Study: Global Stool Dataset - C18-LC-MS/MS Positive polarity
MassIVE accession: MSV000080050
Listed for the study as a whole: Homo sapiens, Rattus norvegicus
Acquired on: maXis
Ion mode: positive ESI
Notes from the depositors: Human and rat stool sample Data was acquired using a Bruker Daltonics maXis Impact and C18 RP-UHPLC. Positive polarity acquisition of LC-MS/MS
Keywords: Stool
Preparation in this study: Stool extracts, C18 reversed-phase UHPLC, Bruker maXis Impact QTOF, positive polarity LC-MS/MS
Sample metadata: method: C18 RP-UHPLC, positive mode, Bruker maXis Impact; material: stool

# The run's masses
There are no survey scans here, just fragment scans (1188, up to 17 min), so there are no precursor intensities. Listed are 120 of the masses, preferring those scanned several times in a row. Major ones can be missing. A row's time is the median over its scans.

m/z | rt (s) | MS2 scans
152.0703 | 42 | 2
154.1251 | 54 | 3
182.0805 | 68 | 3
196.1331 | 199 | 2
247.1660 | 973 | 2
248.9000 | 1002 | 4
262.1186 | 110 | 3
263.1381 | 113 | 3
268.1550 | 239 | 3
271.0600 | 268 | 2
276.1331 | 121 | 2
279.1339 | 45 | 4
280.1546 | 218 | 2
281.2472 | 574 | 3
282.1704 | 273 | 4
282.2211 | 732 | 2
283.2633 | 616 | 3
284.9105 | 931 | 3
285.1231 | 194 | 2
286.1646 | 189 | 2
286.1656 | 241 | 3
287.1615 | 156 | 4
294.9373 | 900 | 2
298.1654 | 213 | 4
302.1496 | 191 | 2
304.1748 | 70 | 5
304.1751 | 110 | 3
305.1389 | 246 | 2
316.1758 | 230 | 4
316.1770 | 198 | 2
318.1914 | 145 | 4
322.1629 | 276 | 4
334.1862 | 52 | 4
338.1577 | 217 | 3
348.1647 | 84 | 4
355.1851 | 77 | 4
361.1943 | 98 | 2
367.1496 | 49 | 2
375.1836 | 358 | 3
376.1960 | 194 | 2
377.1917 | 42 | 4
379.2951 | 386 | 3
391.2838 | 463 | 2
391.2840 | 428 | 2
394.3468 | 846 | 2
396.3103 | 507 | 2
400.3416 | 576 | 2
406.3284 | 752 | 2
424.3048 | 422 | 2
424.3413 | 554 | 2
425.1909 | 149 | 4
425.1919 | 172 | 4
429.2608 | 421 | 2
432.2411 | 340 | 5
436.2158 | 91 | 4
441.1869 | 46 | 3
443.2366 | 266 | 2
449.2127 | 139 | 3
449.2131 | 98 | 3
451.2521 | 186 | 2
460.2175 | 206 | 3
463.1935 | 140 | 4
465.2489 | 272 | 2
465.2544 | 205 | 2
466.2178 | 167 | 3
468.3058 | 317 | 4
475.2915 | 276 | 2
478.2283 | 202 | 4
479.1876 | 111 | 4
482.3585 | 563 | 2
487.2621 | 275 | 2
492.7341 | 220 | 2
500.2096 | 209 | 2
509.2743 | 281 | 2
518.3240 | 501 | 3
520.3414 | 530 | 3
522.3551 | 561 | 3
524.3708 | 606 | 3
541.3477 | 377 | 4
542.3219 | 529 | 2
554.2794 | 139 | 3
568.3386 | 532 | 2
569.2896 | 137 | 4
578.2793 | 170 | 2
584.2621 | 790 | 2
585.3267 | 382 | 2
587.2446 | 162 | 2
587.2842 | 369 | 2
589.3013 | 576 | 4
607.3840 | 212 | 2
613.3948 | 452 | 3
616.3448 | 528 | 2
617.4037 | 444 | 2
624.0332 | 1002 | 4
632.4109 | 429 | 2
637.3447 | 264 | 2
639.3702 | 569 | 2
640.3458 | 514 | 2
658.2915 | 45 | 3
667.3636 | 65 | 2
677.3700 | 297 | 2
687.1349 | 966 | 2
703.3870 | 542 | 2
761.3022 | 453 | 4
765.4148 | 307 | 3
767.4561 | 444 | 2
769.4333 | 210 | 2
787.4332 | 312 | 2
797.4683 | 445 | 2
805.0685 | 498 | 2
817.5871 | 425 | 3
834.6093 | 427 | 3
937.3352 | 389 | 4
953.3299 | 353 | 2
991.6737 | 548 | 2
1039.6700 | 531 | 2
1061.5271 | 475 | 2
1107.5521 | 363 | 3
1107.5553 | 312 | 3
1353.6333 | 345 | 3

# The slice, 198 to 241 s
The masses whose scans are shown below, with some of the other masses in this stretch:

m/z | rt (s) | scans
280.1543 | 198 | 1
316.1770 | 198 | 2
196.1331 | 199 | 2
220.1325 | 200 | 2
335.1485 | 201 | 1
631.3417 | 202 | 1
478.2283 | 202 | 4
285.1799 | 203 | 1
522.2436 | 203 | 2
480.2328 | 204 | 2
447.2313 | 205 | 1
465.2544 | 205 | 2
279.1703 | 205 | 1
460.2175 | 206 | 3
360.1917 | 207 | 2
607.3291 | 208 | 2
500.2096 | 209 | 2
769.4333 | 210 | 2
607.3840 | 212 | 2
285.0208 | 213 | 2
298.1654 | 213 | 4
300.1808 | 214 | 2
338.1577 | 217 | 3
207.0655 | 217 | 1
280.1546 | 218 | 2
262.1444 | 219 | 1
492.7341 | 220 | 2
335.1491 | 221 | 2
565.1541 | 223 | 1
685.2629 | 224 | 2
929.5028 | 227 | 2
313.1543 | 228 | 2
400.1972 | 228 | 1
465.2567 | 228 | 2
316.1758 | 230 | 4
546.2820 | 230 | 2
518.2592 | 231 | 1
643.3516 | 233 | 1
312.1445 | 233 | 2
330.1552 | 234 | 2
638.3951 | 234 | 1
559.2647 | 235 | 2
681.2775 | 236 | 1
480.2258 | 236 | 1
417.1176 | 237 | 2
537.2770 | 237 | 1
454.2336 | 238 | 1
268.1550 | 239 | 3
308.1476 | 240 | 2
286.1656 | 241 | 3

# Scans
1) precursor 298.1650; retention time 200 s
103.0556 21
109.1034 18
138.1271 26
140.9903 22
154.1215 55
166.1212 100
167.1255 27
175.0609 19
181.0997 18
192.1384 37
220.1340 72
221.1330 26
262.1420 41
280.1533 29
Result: Ion formula probably C15H24NO5+.

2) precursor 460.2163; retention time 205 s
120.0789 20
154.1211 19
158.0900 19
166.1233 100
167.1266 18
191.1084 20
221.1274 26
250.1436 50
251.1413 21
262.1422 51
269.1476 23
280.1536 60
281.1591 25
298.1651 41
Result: Ion formula probably C21H34NO10+.

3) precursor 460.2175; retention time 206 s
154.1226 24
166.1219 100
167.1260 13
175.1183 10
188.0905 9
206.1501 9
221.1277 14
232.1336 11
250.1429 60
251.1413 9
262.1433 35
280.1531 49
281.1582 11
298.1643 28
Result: Ion formula probably C21H34NO10+.
Structure candidates for C21H35NO11 [M+H-H2O]+, most likely first: O=C1CC2(CCCCC2)CN1CC1(O)OC(CO)C(OC2OC(CO)C(O)C(O)C2O)C1O 0.13 | other 0.87
Peaks: 154.1226 C9H16NO+ | 166.1219 C10H16NO+ | 188.0905 C8H14NO4+ | 232.1336 C14H18NO2+ | 250.1429 C14H20NO3+ | 251.1413 C18H19O+ | 262.1433 C15H20NO3+ | 280.1531 C15H22NO4+ | 298.1643 C15H24NO5+

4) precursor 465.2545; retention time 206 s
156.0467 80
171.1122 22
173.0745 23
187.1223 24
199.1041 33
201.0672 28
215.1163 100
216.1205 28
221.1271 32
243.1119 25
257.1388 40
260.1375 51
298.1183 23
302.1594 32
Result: Unassigned.

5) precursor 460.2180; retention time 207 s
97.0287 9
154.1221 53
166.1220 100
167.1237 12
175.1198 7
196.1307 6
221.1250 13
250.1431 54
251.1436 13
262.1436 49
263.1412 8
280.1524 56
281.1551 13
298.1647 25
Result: Ion formula probably C21H34NO10+.
Structure candidates for C21H35NO11 [M+H-H2O]+, most likely first: O=C1CC2(CCCCC2)CN1CC1(O)OC(CO)C(OC2OC(CO)C(O)C(O)C2O)C1O 0.13 | other 0.87
Peaks: 97.0287 C5H5O2+ | 154.1221 C9H16NO+ | 166.1220 C10H16NO+ | 250.1431 C14H20NO3+ | 262.1436 C15H20NO3+ | 263.1412 C19H19O+ | 280.1524 C15H22NO4+ | 298.1647 C15H24NO5+

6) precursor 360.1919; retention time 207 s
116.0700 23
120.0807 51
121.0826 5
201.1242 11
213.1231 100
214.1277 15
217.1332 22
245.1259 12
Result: Likely Phe-Pro-Pro, NC(Cc1ccccc1)C(=O)N1CCCC1C(=O)N1CCCC1C(=O)O or a close isomer (C19H25N3O4, [M+H]+). Class: Polypeptides.
Peaks: 116.0700 C5H10NO2+ | 120.0807 C8H10N+ | 213.1231 C10H17N2O3+ | 217.1332 C13H17N2O+

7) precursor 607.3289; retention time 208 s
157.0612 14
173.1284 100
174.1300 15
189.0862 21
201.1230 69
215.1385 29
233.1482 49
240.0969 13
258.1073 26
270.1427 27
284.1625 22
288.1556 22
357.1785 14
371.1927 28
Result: C25H47N6O11+; most likely C25H46N6O11 as [M+H]+. No structure assigned.
Peaks: 157.0612 C6H9N2O3+ | 173.1284 C8H17N2O2+ | 189.0862 C7H13N2O4+ | 201.1230 C9H17N2O3+ | 215.1385 C10H19N2O3+ | 233.1482 C10H21N2O4+ | 240.0969 C10H14N3O4+ | 258.1073 C10H16N3O5+ | 288.1556 C12H22N3O5+ | 357.1785 C17H27NO7+•

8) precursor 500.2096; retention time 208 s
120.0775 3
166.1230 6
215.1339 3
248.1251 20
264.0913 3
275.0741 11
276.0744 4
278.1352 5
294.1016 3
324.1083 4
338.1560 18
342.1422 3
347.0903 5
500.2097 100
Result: C21H35NNaO11+; most likely C21H35NO11 as [M+Na]+. No structure assigned. Class: Organooxygen compounds. Another ion of the same compound would help confirm this.
Peaks: 120.0775 C6H11NNa+ | 166.1230 C10H16NO+ | 248.1251 C12H19NNaO3+ | 278.1352 C13H21NNaO4+ | 338.1560 C15H25NNaO6+ | 500.2097 C21H35NNaO11+ precursor

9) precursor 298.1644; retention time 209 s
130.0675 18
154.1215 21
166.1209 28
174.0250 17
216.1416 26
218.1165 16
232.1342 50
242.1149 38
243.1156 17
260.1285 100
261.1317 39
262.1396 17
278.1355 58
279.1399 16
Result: Ion formula probably C15H24NO5+. Possibly formed in the source.

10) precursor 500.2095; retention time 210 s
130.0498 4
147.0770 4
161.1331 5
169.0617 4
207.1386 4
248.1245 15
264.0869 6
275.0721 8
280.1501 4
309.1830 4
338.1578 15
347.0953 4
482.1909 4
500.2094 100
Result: C21H35NNaO11+; most likely C21H35NO11 as [M+Na]+. No structure assigned. Class: Organooxygen compounds. Another ion of the same compound would help confirm this.
Peaks: 130.0498 C5H8NO3+ | 147.0770 C8H12NaO+ | 169.0617 C10H10NaO+ | 207.1386 C13H19O2+ | 248.1245 C12H19NNaO3+ | 264.0869 C13H14NO5+ | 280.1501 C13H23NNaO4+ | 500.2094 C21H35NNaO11+ precursor

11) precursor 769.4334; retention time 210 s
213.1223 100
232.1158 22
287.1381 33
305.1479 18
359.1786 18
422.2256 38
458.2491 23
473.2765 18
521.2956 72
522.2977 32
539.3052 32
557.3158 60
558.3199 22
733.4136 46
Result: Neutral losses: 2 H2O to 733.4136.

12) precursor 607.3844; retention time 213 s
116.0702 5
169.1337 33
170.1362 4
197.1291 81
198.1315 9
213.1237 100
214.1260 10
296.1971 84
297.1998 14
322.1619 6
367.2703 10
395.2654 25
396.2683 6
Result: Tentatively CC(C)C(NC(=O)C1CCCN1)C(=O)NC(C(=O)NC(C(=O)N1CCCC1C(=O)N1CCCC1C(=O)O)C(C)C)C(C)C or a related isomer (C30H50N6O7, [M+H]+).
Peaks: 116.0702 C5H10NO2+ | 169.1337 C9H17N2O+ | 197.1291 C10H17N2O2+ | 213.1237 C10H17N2O3+ | 296.1971 C15H26N3O3+ | 367.2703 C19H35N4O3+ | 395.2654 C20H35N4O4+

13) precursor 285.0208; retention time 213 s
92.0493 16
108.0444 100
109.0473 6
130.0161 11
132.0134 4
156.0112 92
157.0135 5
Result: Likely Sulfachloropyridazine, Nc1ccc(S(=O)(=O)Nc2ccc(Cl)nn2)cc1 (C10H9ClN4O2S, [M+H]+). Class: Benzene and substituted derivatives.
Structure candidates for C10H9ClN4O2S [M+H]+, most likely first: Sulfachloropyridazine, Nc1ccc(S(=O)(=O)Nc2ccc(Cl)nn2)cc1 0.90 | Sulfaclozine, Nc1ccc(S(=O)(=O)Nc2cncc(Cl)n2)cc1 0.04 | other 0.06
Peaks: 92.0493 C6H6N+ (*c1ccc(N)cc1) | 108.0444 C6H6NO+ | 130.0161 C4H5ClN3+ (*Nc1ccc(Cl)nn1) | 156.0112 C6H6NO2S+ (*S(=O)(=O)c1ccc(N)cc1)

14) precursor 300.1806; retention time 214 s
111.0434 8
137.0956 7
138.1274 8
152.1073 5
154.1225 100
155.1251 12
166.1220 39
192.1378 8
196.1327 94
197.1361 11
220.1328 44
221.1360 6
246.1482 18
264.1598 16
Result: Composition C15H26NO5+; not identified further.
Peaks: 111.0434 C6H7O2+ | 137.0956 C9H13O+ | 138.1274 C9H16N+ | 152.1073 C9H14NO+ | 154.1225 C9H16NO+ | 166.1220 C10H16NO+ | 192.1378 C12H18NO+ | 196.1327 C11H18NO2+ | 220.1328 C13H18NO2+ | 246.1482 C15H20NO2+ (3 H2O lost) | 264.1598 C15H22NO3+ (2 H2O lost)

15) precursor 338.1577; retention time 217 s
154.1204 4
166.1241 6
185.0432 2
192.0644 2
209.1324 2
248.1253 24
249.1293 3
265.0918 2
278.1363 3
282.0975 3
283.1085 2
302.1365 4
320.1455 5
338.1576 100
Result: C15H25NNaO6+; most likely C15H25NO6 as [M+Na]+. No structure assigned. Another ion of the same compound would help confirm this.
Peaks: 154.1204 C7H17NNaO+ | 185.0432 C8H9O5+ | 248.1253 C12H19NNaO3+ (C3H6O3 lost) | 278.1363 C13H21NNaO4+ (C2H4O2 lost) | 320.1455 C15H23NNaO5+ (H2O lost) | 338.1576 C15H25NNaO6+ precursor

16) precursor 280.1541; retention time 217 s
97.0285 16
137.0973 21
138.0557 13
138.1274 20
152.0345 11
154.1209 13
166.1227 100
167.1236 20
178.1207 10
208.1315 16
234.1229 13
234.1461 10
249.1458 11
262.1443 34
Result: Comes out with scan 15, and the two masses fit one molecule, C15H25NO6, as [M+Na]+ there and [M+H-2H2O]+ here. So this ion is probably C15H22NO4+.
Peaks: 97.0285 C5H5O2+ | 138.1274 C9H16N+ | 152.0345 C7H6NO3+ | 166.1227 C10H16NO+ | 208.1315 C12H18NO2+ (C3H4O2 lost) | 262.1443 C15H20NO3+ (H2O lost)

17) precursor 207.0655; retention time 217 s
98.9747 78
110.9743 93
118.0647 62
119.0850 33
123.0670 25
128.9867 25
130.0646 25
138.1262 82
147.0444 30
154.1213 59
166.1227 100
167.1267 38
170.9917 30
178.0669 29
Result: Neutral losses: C2H4O2 to 147.0444. Low-mass fragments fit 130.0646 C9H8N+, 119.0850 C9H11+.

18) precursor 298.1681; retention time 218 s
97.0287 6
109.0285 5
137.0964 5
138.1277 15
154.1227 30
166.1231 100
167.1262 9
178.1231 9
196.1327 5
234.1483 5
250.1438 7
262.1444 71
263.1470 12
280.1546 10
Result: Low-mass fragments fit 166.1231 C10H16NO+, 154.1227 C9H16NO+, 138.1277 C9H16N+, 137.0964 C9H13O+, 97.0287 C5H5O2+.

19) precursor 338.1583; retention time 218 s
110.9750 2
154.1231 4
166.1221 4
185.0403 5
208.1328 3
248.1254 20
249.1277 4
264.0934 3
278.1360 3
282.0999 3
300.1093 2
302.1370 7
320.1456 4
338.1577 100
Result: Ion formula probably C15H25NNaO6+. Another ion of the same compound would help confirm this.
Peaks: 154.1231 C9H16NO+ | 166.1221 C10H16NO+ | 208.1328 C12H18NO2+ | 248.1254 C12H19NNaO3+ (C3H6O3 lost) | 278.1360 C13H21NNaO4+ (C2H4O2 lost) | 320.1456 C15H23NNaO5+ (H2O lost) | 338.1577 C15H25NNaO6+ precursor

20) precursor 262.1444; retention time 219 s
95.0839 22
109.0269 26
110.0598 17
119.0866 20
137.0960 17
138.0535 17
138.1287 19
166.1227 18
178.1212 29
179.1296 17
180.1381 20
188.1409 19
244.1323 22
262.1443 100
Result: Ion formula probably C15H20NO3+. Another ion of the same compound would help confirm this.

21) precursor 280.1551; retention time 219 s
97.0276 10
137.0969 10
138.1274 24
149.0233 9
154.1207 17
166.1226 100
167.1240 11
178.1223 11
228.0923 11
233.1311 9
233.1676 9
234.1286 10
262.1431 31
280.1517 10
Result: Appears at about the same time as scan 15, and the two masses fit one molecule, C15H25NO6, as [M+Na]+ there and [M+H-2H2O]+ here. The ion is then C15H22NO4+.
Peaks: 97.0276 C5H5O2+ | 138.1274 C9H16N+ | 149.0233 C8H5O3+ | 166.1226 C10H16NO+ | 178.1223 C11H16NO+ | 262.1431 C15H20NO3+ (H2O lost) | 280.1517 C15H22NO4+ precursor

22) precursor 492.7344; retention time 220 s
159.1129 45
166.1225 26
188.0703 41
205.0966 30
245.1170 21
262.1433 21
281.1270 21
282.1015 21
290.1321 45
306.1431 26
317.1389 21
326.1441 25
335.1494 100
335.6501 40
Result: Low-mass fragments fit 166.1225 C10H16NO+.

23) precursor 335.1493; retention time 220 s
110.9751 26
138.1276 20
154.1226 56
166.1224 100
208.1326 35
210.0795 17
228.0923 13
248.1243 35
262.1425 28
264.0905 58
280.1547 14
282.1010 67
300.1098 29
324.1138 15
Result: Low-mass fragments fit 166.1224 C10H16NO+, 154.1226 C9H16NO+, 138.1276 C9H16N+.

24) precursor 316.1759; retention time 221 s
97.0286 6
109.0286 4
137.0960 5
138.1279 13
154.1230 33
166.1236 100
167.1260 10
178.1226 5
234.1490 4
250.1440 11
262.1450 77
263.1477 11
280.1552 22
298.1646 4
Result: C15H26NO6+; most likely C15H25NO6 as [M+H]+. No structure assigned.

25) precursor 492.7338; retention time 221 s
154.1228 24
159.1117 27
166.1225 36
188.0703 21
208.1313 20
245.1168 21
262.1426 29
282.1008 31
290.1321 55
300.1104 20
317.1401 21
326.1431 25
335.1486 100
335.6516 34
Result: Low-mass fragments fit 166.1225 C10H16NO+, 154.1228 C9H16NO+.

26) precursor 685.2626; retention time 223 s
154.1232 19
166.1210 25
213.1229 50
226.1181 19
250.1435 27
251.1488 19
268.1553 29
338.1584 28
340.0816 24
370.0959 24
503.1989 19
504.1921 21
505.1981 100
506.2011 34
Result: Neutral losses: C6H12O6 to 505.1981.

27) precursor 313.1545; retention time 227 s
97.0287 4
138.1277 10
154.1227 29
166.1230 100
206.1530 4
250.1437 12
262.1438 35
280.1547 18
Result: Tentatively Phe-Phe, NC(Cc1ccccc1)C(=O)NC(Cc1ccccc1)C(=O)O or a related isomer (C18H20N2O3, [M+H]+). A better scan would help confirm this.
Peaks: 97.0287 C5H5O2+ | 138.1277 C9H16N+ | 154.1227 C9H16NO+ | 166.1230 C10H16NO+

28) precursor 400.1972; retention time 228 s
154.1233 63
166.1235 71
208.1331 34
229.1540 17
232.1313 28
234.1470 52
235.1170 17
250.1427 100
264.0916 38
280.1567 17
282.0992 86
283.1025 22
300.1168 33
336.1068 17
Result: Ion formula probably C20H26N5O4+. A better scan would help confirm this.
Peaks: 208.1331 C12H18NO2+ | 229.1540 C11H21N2O3+ | 232.1313 C12H16N4O+• | 250.1427 C14H20NO3+ | 280.1567 C18H20N2O+•

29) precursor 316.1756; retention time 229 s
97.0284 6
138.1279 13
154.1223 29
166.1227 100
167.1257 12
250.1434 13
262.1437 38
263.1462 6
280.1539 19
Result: C15H26NO6+; most likely C15H25NO6 as [M+H]+. No structure assigned.
Structure candidates for C15H25NO6 [M+H]+, most likely first: O=C(CN1CC2(CCCCC2)CC1=O)C(O)C(O)C(O)CO (in silico) 0.15 | other 0.85
Peaks: 97.0284 C5H5O2+ | 138.1279 C9H16N+ | 154.1223 C9H16NO+ | 166.1227 C10H16NO+ | 250.1434 C14H20NO3+ | 262.1437 C15H20NO3+ (3 H2O lost) | 280.1539 C15H22NO4+ (2 H2O lost)

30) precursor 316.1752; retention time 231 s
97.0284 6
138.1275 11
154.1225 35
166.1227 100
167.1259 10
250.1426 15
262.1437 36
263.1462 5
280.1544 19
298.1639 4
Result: C15H26NO6+; most likely C15H25NO6 as [M+H]+. No structure assigned.
Structure candidates for C15H25NO6 [M+H]+, most likely first: O=C(CN1CC2(CCCCC2)CC1=O)C(O)C(O)C(O)CO (in silico) 0.15 | other 0.85
Peaks: 97.0284 C5H5O2+ | 138.1275 C9H16N+ | 154.1225 C9H16NO+ | 166.1227 C10H16NO+ | 250.1426 C14H20NO3+ | 262.1437 C15H20NO3+ (3 H2O lost) | 280.1544 C15H22NO4+ (2 H2O lost) | 298.1639 C15H24NO5+ (H2O lost)

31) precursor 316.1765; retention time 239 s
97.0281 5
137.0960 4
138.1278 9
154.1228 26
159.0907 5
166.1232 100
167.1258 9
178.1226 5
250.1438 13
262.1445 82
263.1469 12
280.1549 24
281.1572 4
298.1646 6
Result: C15H26NO6+; most likely C15H25NO6 as [M+H]+. No structure assigned.
Structure candidates for C15H25NO6 [M+H]+, most likely first: O=C(CN1CC2(CCCCC2)CC1=O)C(O)C(O)C(O)CO (in silico) 0.15 | other 0.85
Peaks: 97.0281 C5H5O2+ | 137.0960 C9H13O+ | 138.1278 C9H16N+ | 154.1228 C9H16NO+ | 166.1232 C10H16NO+ | 178.1226 C11H16NO+ | 250.1438 C14H20NO3+ | 262.1445 C15H20NO3+ (3 H2O lost) | 280.1549 C15H22NO4+ (2 H2O lost) | 298.1646 C15H24NO5+ (H2O lost)

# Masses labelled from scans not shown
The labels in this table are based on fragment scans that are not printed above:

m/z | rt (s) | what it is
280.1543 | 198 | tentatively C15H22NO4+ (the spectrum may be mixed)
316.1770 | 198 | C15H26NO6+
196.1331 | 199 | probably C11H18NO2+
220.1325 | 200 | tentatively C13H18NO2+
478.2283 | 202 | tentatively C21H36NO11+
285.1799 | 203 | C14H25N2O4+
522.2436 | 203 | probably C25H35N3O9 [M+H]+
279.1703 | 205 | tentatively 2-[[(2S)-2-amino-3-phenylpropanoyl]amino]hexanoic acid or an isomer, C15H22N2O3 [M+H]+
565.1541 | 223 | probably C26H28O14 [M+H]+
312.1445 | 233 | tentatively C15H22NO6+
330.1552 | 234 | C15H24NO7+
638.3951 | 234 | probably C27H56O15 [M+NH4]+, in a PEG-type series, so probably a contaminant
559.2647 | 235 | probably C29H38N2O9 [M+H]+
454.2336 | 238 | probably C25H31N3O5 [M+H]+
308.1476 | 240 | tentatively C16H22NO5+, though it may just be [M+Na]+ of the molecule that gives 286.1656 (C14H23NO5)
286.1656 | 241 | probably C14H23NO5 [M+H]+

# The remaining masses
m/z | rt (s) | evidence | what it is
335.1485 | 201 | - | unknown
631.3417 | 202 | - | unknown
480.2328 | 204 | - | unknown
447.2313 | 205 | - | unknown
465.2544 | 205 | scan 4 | unknown
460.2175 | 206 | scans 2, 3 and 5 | tentatively C21H34NO10+
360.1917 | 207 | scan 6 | likely Phe-Pro-Pro or an isomer, C19H25N3O4 [M+H]+
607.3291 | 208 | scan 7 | probably C25H46N6O11 [M+H]+
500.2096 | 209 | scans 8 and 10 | probably C21H35NO11 [M+Na]+
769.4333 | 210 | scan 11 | unknown
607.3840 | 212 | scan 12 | tentatively CC(C)C(NC(=O)C1CCCN1)C(=O)NC(C(=O)NC(C(=O)N1CCCC1C(=O)N1CCCC1C(=O)O)C(C)C)C(C)C or an isomer, C30H50N6O7 [M+H]+
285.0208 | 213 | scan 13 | likely Sulfachloropyridazine, C10H9ClN4O2S [M+H]+, often an added standard
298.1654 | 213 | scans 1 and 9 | tentatively C15H24NO5+
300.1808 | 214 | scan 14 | C15H26NO5+
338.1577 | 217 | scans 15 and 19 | probably C15H25NO6 [M+Na]+
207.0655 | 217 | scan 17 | unknown
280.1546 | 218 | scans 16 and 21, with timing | probably [M+H-2H2O]+ of the molecule that gives 338.1577 (C15H25NO6)
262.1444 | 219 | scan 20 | tentatively C15H20NO3+
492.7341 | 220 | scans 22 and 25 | unknown
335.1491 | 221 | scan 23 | unknown
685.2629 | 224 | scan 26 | unknown
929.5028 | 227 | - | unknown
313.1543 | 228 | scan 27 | tentatively Phe-Phe or an isomer, C18H20N2O3 [M+H]+
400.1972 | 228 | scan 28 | tentatively C20H26N5O4+
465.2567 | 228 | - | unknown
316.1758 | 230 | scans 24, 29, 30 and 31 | probably C15H25NO6 [M+H]+
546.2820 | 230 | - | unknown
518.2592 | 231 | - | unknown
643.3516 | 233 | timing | probably [M+Na]+ of the molecule that gives 638.3951 (C27H56O15), in a PEG-type series, so probably a contaminant
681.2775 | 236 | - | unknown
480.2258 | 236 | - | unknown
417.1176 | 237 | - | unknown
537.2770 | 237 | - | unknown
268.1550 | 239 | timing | probably [M+H-H2O]+ of the molecule that gives 286.1656 (C14H23NO5)

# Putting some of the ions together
- At 217 s, 2 masses probably come from one molecule, C15H25NO6: 338.1577 [M+Na]+ and 280.1546 [M+H-2H2O]+.
- At 234 s, 2 masses probably come from one molecule, C27H56O15, in a PEG-type series, so probably a contaminant: 638.3951 [M+NH4]+ and 643.3516 [M+Na]+.
- At 241 s, 2 masses probably come from one molecule, C14H23NO5: 286.1656 [M+H]+ and 268.1550 [M+H-H2O]+.